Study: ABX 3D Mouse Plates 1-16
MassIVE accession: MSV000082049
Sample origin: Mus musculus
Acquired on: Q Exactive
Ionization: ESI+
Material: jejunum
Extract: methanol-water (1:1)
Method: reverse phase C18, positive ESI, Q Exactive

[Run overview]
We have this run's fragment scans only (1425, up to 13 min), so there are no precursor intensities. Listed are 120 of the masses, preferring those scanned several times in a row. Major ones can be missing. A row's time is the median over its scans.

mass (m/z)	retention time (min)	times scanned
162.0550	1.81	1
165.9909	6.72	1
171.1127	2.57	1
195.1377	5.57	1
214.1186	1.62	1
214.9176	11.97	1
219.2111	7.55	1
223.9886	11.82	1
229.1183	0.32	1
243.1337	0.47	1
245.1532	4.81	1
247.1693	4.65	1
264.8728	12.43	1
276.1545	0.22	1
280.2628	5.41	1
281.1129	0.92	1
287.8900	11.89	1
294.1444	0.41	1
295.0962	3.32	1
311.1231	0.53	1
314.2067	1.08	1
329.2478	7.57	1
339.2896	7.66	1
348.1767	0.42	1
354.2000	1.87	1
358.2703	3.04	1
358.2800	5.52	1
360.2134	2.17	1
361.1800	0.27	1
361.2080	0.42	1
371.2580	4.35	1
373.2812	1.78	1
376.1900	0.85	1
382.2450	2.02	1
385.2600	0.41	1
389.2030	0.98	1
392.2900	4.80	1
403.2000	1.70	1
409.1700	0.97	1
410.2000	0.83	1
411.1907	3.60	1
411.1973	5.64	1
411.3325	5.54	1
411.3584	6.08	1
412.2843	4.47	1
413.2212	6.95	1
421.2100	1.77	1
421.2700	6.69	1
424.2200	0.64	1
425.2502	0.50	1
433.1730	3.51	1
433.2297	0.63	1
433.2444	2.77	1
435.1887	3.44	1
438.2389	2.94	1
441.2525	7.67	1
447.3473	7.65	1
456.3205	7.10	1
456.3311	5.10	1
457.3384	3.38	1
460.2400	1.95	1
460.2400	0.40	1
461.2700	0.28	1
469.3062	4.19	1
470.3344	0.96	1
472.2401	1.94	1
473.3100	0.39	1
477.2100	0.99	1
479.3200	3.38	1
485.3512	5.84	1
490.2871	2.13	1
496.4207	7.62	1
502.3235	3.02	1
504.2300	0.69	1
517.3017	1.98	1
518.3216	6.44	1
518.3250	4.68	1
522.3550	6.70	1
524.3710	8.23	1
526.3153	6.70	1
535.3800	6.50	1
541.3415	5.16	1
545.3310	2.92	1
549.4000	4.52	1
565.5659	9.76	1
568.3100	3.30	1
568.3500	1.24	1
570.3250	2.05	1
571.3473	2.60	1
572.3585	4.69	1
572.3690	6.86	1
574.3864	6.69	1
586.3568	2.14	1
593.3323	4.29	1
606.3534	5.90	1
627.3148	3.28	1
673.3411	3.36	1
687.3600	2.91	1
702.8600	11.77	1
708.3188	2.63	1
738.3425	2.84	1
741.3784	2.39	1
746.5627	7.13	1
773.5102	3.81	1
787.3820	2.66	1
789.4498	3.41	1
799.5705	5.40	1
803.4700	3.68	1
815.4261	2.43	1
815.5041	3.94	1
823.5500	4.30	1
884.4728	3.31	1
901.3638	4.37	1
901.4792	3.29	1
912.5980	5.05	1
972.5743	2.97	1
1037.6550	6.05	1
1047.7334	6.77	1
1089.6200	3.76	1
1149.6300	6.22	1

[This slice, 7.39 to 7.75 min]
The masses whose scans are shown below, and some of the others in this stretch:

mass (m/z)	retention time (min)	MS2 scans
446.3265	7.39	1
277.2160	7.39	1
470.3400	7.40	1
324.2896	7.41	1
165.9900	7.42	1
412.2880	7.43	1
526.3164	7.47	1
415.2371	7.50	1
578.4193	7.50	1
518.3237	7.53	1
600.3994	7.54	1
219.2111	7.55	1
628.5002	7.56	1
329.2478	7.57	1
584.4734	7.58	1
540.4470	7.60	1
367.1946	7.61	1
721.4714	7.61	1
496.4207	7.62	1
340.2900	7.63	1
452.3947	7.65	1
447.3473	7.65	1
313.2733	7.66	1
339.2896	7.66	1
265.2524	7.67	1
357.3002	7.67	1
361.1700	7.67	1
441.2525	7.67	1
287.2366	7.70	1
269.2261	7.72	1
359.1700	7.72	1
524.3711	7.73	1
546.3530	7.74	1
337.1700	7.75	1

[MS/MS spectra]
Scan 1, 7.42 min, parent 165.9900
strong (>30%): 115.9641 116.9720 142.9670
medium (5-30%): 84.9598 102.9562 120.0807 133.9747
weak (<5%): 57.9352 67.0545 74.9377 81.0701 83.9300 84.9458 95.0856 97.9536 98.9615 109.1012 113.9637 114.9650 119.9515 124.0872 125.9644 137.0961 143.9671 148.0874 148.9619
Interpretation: Reads as inorganic or metal-containing ion. (p = 0.80)

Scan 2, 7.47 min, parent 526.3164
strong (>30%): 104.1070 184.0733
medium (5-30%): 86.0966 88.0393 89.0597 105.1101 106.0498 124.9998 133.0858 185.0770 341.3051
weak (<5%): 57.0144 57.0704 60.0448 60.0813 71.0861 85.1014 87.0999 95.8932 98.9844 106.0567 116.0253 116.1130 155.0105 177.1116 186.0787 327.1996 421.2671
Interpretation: Small ions: 133.0858 C6H13O3+, 106.0498 C3H8NO3+, 104.1070 C5H14NO+, 89.0597 C4H9O2+, 88.0393 C3H6NO2+, 86.0966 C5H12N+. No confident formula. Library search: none.

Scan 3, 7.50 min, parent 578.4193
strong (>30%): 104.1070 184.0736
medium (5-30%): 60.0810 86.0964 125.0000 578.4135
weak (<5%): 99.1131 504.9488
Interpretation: LPC 22:1, C30H60NO7P, [M+H]+; lysophosphatidylcholine by its class-specific fragments.
Peaks:
- m/z 578.4135 precursor
- m/z 184.0736 C5H15NO4P+
- m/z 125.0000 C2H6O4P+
- m/z 104.1070 C5H14NO+
- m/z 86.0964 C5H12N+
- m/z 60.0810 C3H10N+

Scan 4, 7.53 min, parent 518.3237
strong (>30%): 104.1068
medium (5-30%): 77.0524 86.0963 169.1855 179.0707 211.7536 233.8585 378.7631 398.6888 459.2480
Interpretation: A weak lead: LPC 16:0, C24H50NO7P, [M+Na]+. (p = 0.70).
Peaks:
- m/z 459.2480 C21H41NaO7P+ (C3H9N lost)
- m/z 179.0707 C10H11O3+
- m/z 104.1068 C5H14NO+
- m/z 86.0963 C5H12N+

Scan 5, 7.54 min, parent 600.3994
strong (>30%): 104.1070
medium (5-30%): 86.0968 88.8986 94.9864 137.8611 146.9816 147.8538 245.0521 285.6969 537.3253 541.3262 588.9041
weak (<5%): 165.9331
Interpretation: Elutes with scan 3, and the two masses fit one molecule, C30H60NO7P, as [M+H]+ there and [M+Na]+ here. That would make the ion C30H60NNaO7P+.
Peaks:
- m/z 541.3262 C27H51NaO7P+ (C3H9N lost)
- m/z 146.9816 C2H5NaO4P+
- m/z 104.1070 C5H14NO+
- m/z 86.0968 C5H12N+

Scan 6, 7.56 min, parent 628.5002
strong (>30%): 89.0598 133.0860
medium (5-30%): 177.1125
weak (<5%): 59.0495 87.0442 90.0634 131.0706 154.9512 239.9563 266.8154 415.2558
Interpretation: [M+NH4]+ of C32H66O10; a weak lead is CCCCCCCCCCCCCCOCCOCCOCCOCCOCCOCCOCCOCCOCCO or something close to it. (p = 0.66).
Peaks:
- m/z 177.1125 C8H17O4+
- m/z 133.0860 C6H13O3+
- m/z 89.0598 C4H9O2+

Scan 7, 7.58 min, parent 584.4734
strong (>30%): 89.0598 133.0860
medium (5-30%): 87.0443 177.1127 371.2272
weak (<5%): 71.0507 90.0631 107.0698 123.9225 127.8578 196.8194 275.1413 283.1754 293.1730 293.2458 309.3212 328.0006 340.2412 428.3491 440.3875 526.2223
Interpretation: [M+NH4]+ of C30H62O9; a weak lead is CCCCCCCCCCCCCCOCCOCCOCCOCCOCCOCCOCCOCCO or something close to it. (p = 0.60).
Peaks:
- m/z 371.2272 C16H35O9+
- m/z 177.1127 C8H17O4+
- m/z 133.0860 C6H13O3+
- m/z 89.0598 C4H9O2+
- m/z 87.0443 C4H7O2+

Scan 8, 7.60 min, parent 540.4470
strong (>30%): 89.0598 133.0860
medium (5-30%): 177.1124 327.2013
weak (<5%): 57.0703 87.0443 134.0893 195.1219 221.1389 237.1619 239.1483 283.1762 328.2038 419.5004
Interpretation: [M+NH4]+ of C28H58O8; a weak lead is CCCCCCCCCCCCCCOCCOCCOCCOCCOCCOCCOCCO or something close to it. (p = 0.61). Class: Organooxygen compounds.
Peaks:
- m/z 327.2013 C14H31O8+

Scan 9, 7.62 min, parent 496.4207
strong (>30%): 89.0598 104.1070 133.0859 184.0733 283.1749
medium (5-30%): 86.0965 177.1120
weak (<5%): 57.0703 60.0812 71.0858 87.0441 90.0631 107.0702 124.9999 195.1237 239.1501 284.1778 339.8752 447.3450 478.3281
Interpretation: Small ions: 133.0859 C6H13O3+, 104.1070 C5H14NO+, 89.0598 C4H9O2+, 86.0965 C5H12N+. No confident formula. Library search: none.

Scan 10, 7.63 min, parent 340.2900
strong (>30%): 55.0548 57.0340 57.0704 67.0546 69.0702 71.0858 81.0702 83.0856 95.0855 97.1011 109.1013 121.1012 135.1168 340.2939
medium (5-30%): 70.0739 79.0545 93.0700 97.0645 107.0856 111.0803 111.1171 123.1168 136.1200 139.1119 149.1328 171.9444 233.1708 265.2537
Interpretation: Small ions: 139.1119 C9H15O+, 135.1168 C10H15+, 123.1168 C9H15+, 121.1012 C9H13+, 111.1171 C8H15+, 111.0803 C7H11O+, 109.1013 C8H13+, 107.0856 C8H11+, 97.1011 C7H13+, 97.0645 C6H9O+, 95.0855 C7H11+, 93.0700 C7H9+, 83.0856 C6H11+, 81.0702 C6H9+, 79.0545 C6H7+, 71.0858 C5H11+, 69.0702 C5H9+, 67.0546 C5H7+, 57.0704 C4H9+, 57.0340 C3H5O+, 55.0548 C4H7+. No confident formula. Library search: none.

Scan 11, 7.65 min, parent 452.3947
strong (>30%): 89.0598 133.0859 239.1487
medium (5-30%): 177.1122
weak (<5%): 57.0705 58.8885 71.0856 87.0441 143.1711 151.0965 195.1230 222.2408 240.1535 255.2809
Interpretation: Likely CCCCCCCCCCCCCCOCCOCCOCCOCCOCCO or a close isomer (C24H50O6, [M+NH4]+). (p = 0.75). Class: Organooxygen compounds.
Peaks:
- m/z 239.1487 C10H23O6+
- m/z 195.1230 C8H19O5+
- m/z 151.0965 C6H15O4+

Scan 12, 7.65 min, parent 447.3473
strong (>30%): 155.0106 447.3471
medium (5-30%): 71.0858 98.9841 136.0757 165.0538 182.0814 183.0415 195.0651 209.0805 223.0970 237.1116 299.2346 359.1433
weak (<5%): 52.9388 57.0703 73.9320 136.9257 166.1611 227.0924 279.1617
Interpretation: Best ion formula, uncertain: C28H47O4+. This scan alone may not settle the call.

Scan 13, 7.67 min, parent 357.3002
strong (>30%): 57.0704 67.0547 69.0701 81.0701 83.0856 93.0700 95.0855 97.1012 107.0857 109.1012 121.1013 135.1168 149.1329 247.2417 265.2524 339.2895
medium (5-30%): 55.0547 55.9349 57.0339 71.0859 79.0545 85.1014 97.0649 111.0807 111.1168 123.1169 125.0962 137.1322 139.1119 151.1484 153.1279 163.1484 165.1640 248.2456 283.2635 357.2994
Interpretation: A weak lead: MG 18:1, C21H40O4, [M+H]+. (p = 0.51).
Peaks:
- m/z 357.2994 precursor
- m/z 339.2895 C21H39O3+ (H2O lost)
- m/z 283.2635 C18H35O2+ (C3H6O2 lost)
- m/z 265.2524 C18H33O+ (C3H8O3 lost)
- m/z 247.2417 C18H31+
- m/z 165.1640 C12H21+
- m/z 163.1484 C12H19+
- m/z 153.1279 C10H17O+
- m/z 151.1484 C11H19+
- m/z 149.1329 C11H17+
- m/z 139.1119 C9H15O+
- m/z 137.1322 C10H17+
- m/z 135.1168 C10H15+
- m/z 125.0962 C8H13O+
- m/z 123.1169 C9H15+
- m/z 121.1013 C9H13+
- m/z 111.1168 C8H15+
- m/z 111.0807 C7H11O+
- m/z 109.1012 C8H13+
- m/z 107.0857 C8H11+
- m/z 97.1012 C7H13+
- m/z 97.0649 C6H9O+
- m/z 95.0855 C7H11+
- m/z 93.0700 C7H9+
- m/z 85.1014 C6H13+
- m/z 83.0856 C6H11+
- m/z 81.0701 C6H9+
- m/z 79.0545 C6H7+
- m/z 71.0859 C5H11+
- m/z 69.0701 C5H9+
- m/z 67.0547 C5H7+
- m/z 57.0704 C4H9+
- m/z 57.0339 C3H5O+
- m/z 55.0547 C4H7+

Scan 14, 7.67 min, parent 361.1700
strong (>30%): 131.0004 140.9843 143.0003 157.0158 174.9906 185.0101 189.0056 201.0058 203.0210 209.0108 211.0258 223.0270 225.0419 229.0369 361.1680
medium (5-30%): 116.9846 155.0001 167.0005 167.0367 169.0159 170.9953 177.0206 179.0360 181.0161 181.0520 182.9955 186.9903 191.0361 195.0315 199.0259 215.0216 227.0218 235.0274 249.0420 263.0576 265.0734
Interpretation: Likely nickel adduct ion: NiC17H35O2S+. (p = 0.69)

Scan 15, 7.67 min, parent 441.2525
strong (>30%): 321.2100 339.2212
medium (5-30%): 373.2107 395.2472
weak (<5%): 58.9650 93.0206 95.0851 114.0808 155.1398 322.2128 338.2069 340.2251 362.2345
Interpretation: Neutral losses: CH2O2 to 395.2472. Tentative formulas, best first: C21H37N4O4S+ 0.36. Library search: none.

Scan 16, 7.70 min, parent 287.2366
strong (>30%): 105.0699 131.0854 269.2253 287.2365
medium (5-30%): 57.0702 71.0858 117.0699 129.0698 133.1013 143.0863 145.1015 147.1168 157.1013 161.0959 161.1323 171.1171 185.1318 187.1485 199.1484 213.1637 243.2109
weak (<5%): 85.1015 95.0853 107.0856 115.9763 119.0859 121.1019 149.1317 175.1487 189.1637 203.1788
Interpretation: The ion is C20H31O+. (p = 1.00).
Peaks:
- m/z 287.2365 precursor
- m/z 243.2109 C18H27+ (C2H4O lost)
- m/z 213.1637 C16H21+ (C4H10O lost)
- m/z 203.1788 C15H23+ (C5H8O lost)
- m/z 199.1484 C15H19+ (C5H12O lost)
- m/z 189.1637 C14H21+ (C6H10O lost)
- m/z 187.1485 C14H19+
- m/z 185.1318 C14H17+
- m/z 175.1487 C13H19+
- m/z 171.1171 C13H15+
- m/z 161.1323 C12H17+
- m/z 161.0959 C11H13O+
- m/z 157.1013 C12H13+
- m/z 149.1317 C11H17+
- m/z 147.1168 C11H15+
- m/z 145.1015 C11H13+
- m/z 143.0863 C11H11+
- m/z 133.1013 C10H13+
- m/z 131.0854 C10H11+
- m/z 129.0698 C10H9+
- m/z 121.1019 C9H13+
- m/z 119.0859 C9H11+
- m/z 117.0699 C9H9+
- m/z 107.0856 C8H11+
- m/z 105.0699 C8H9+
- m/z 95.0853 C7H11+
- m/z 85.1015 C6H13+
- m/z 71.0858 C5H11+
- m/z 57.0702 C4H9+

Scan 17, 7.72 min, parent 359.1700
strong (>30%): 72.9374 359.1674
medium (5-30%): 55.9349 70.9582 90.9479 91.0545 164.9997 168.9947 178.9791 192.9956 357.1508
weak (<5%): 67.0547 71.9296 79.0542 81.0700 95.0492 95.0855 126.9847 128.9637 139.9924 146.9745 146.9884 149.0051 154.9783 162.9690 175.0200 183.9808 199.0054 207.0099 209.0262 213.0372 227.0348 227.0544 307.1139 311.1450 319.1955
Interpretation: Likely iron adduct ion: FeC17H35O2S+. (p = 0.81)

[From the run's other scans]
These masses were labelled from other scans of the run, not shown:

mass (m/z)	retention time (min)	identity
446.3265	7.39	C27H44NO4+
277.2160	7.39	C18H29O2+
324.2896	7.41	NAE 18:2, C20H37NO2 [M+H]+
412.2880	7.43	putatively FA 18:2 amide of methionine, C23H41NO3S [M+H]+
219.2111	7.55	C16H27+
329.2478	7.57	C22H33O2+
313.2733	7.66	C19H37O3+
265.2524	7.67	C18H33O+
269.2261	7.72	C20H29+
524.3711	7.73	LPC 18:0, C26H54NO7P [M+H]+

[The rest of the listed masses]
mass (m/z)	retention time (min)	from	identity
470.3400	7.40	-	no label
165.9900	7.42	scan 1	probably an inorganic or metal-containing ion
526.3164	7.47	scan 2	no label
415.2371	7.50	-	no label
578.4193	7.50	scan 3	LPC 22:1, C30H60NO7P [M+H]+
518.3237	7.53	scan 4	tentatively LPC 16:0, C24H50NO7P [M+Na]+
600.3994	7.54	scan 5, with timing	probably [M+Na]+ of the molecule that gives 578.4193 (LPC 22:1)
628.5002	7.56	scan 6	tentatively CCCCCCCCCCCCCCOCCOCCOCCOCCOCCOCCOCCOCCOCCO or an isomer, C32H66O10 [M+NH4]+, usually a lab contaminant
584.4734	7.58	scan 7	tentatively CCCCCCCCCCCCCCOCCOCCOCCOCCOCCOCCOCCOCCO or an isomer, C30H62O9 [M+NH4]+, usually a lab contaminant
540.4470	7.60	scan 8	tentatively CCCCCCCCCCCCCCOCCOCCOCCOCCOCCOCCOCCO or an isomer, C28H58O8 [M+NH4]+, usually a lab contaminant
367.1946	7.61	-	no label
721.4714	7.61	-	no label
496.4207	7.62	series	likely a PEG-type polymer or detergent, one of a series 44.026 Da apart in neutral mass
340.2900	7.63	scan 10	no label
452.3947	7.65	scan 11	likely CCCCCCCCCCCCCCOCCOCCOCCOCCOCCO or an isomer, C24H50O6 [M+NH4]+, usually a lab contaminant
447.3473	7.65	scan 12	tentatively C28H47O4+
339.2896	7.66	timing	probably [M+H-H2O]+ of the molecule that gives 357.3002 (tentatively MG 18:1)
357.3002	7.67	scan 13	tentatively MG 18:1, C21H40O4 [M+H]+
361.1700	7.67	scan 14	probably a nickel adduct ion
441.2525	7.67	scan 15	no label
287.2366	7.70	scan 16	C20H31O+
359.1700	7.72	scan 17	probably an iron adduct ion
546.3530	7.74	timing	probably [M+Na]+ of the molecule that gives 524.3711 (LPC 18:0)
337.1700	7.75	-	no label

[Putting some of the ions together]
- At 7.50 min, 2 masses probably come from one molecule, LPC 22:1 (C30H60NO7P): 578.4193 [M+H]+ and 600.3994 [M+Na]+.
- At 7.67 min, 2 masses probably come from one molecule, tentatively MG 18:1 (C21H40O4): 357.3002 [M+H]+ and 339.2896 [M+H-H2O]+.
- At 7.73 min, 2 masses probably come from one molecule, LPC 18:0 (C26H54NO7P): 524.3711 [M+H]+ and 546.3530 [M+Na]+.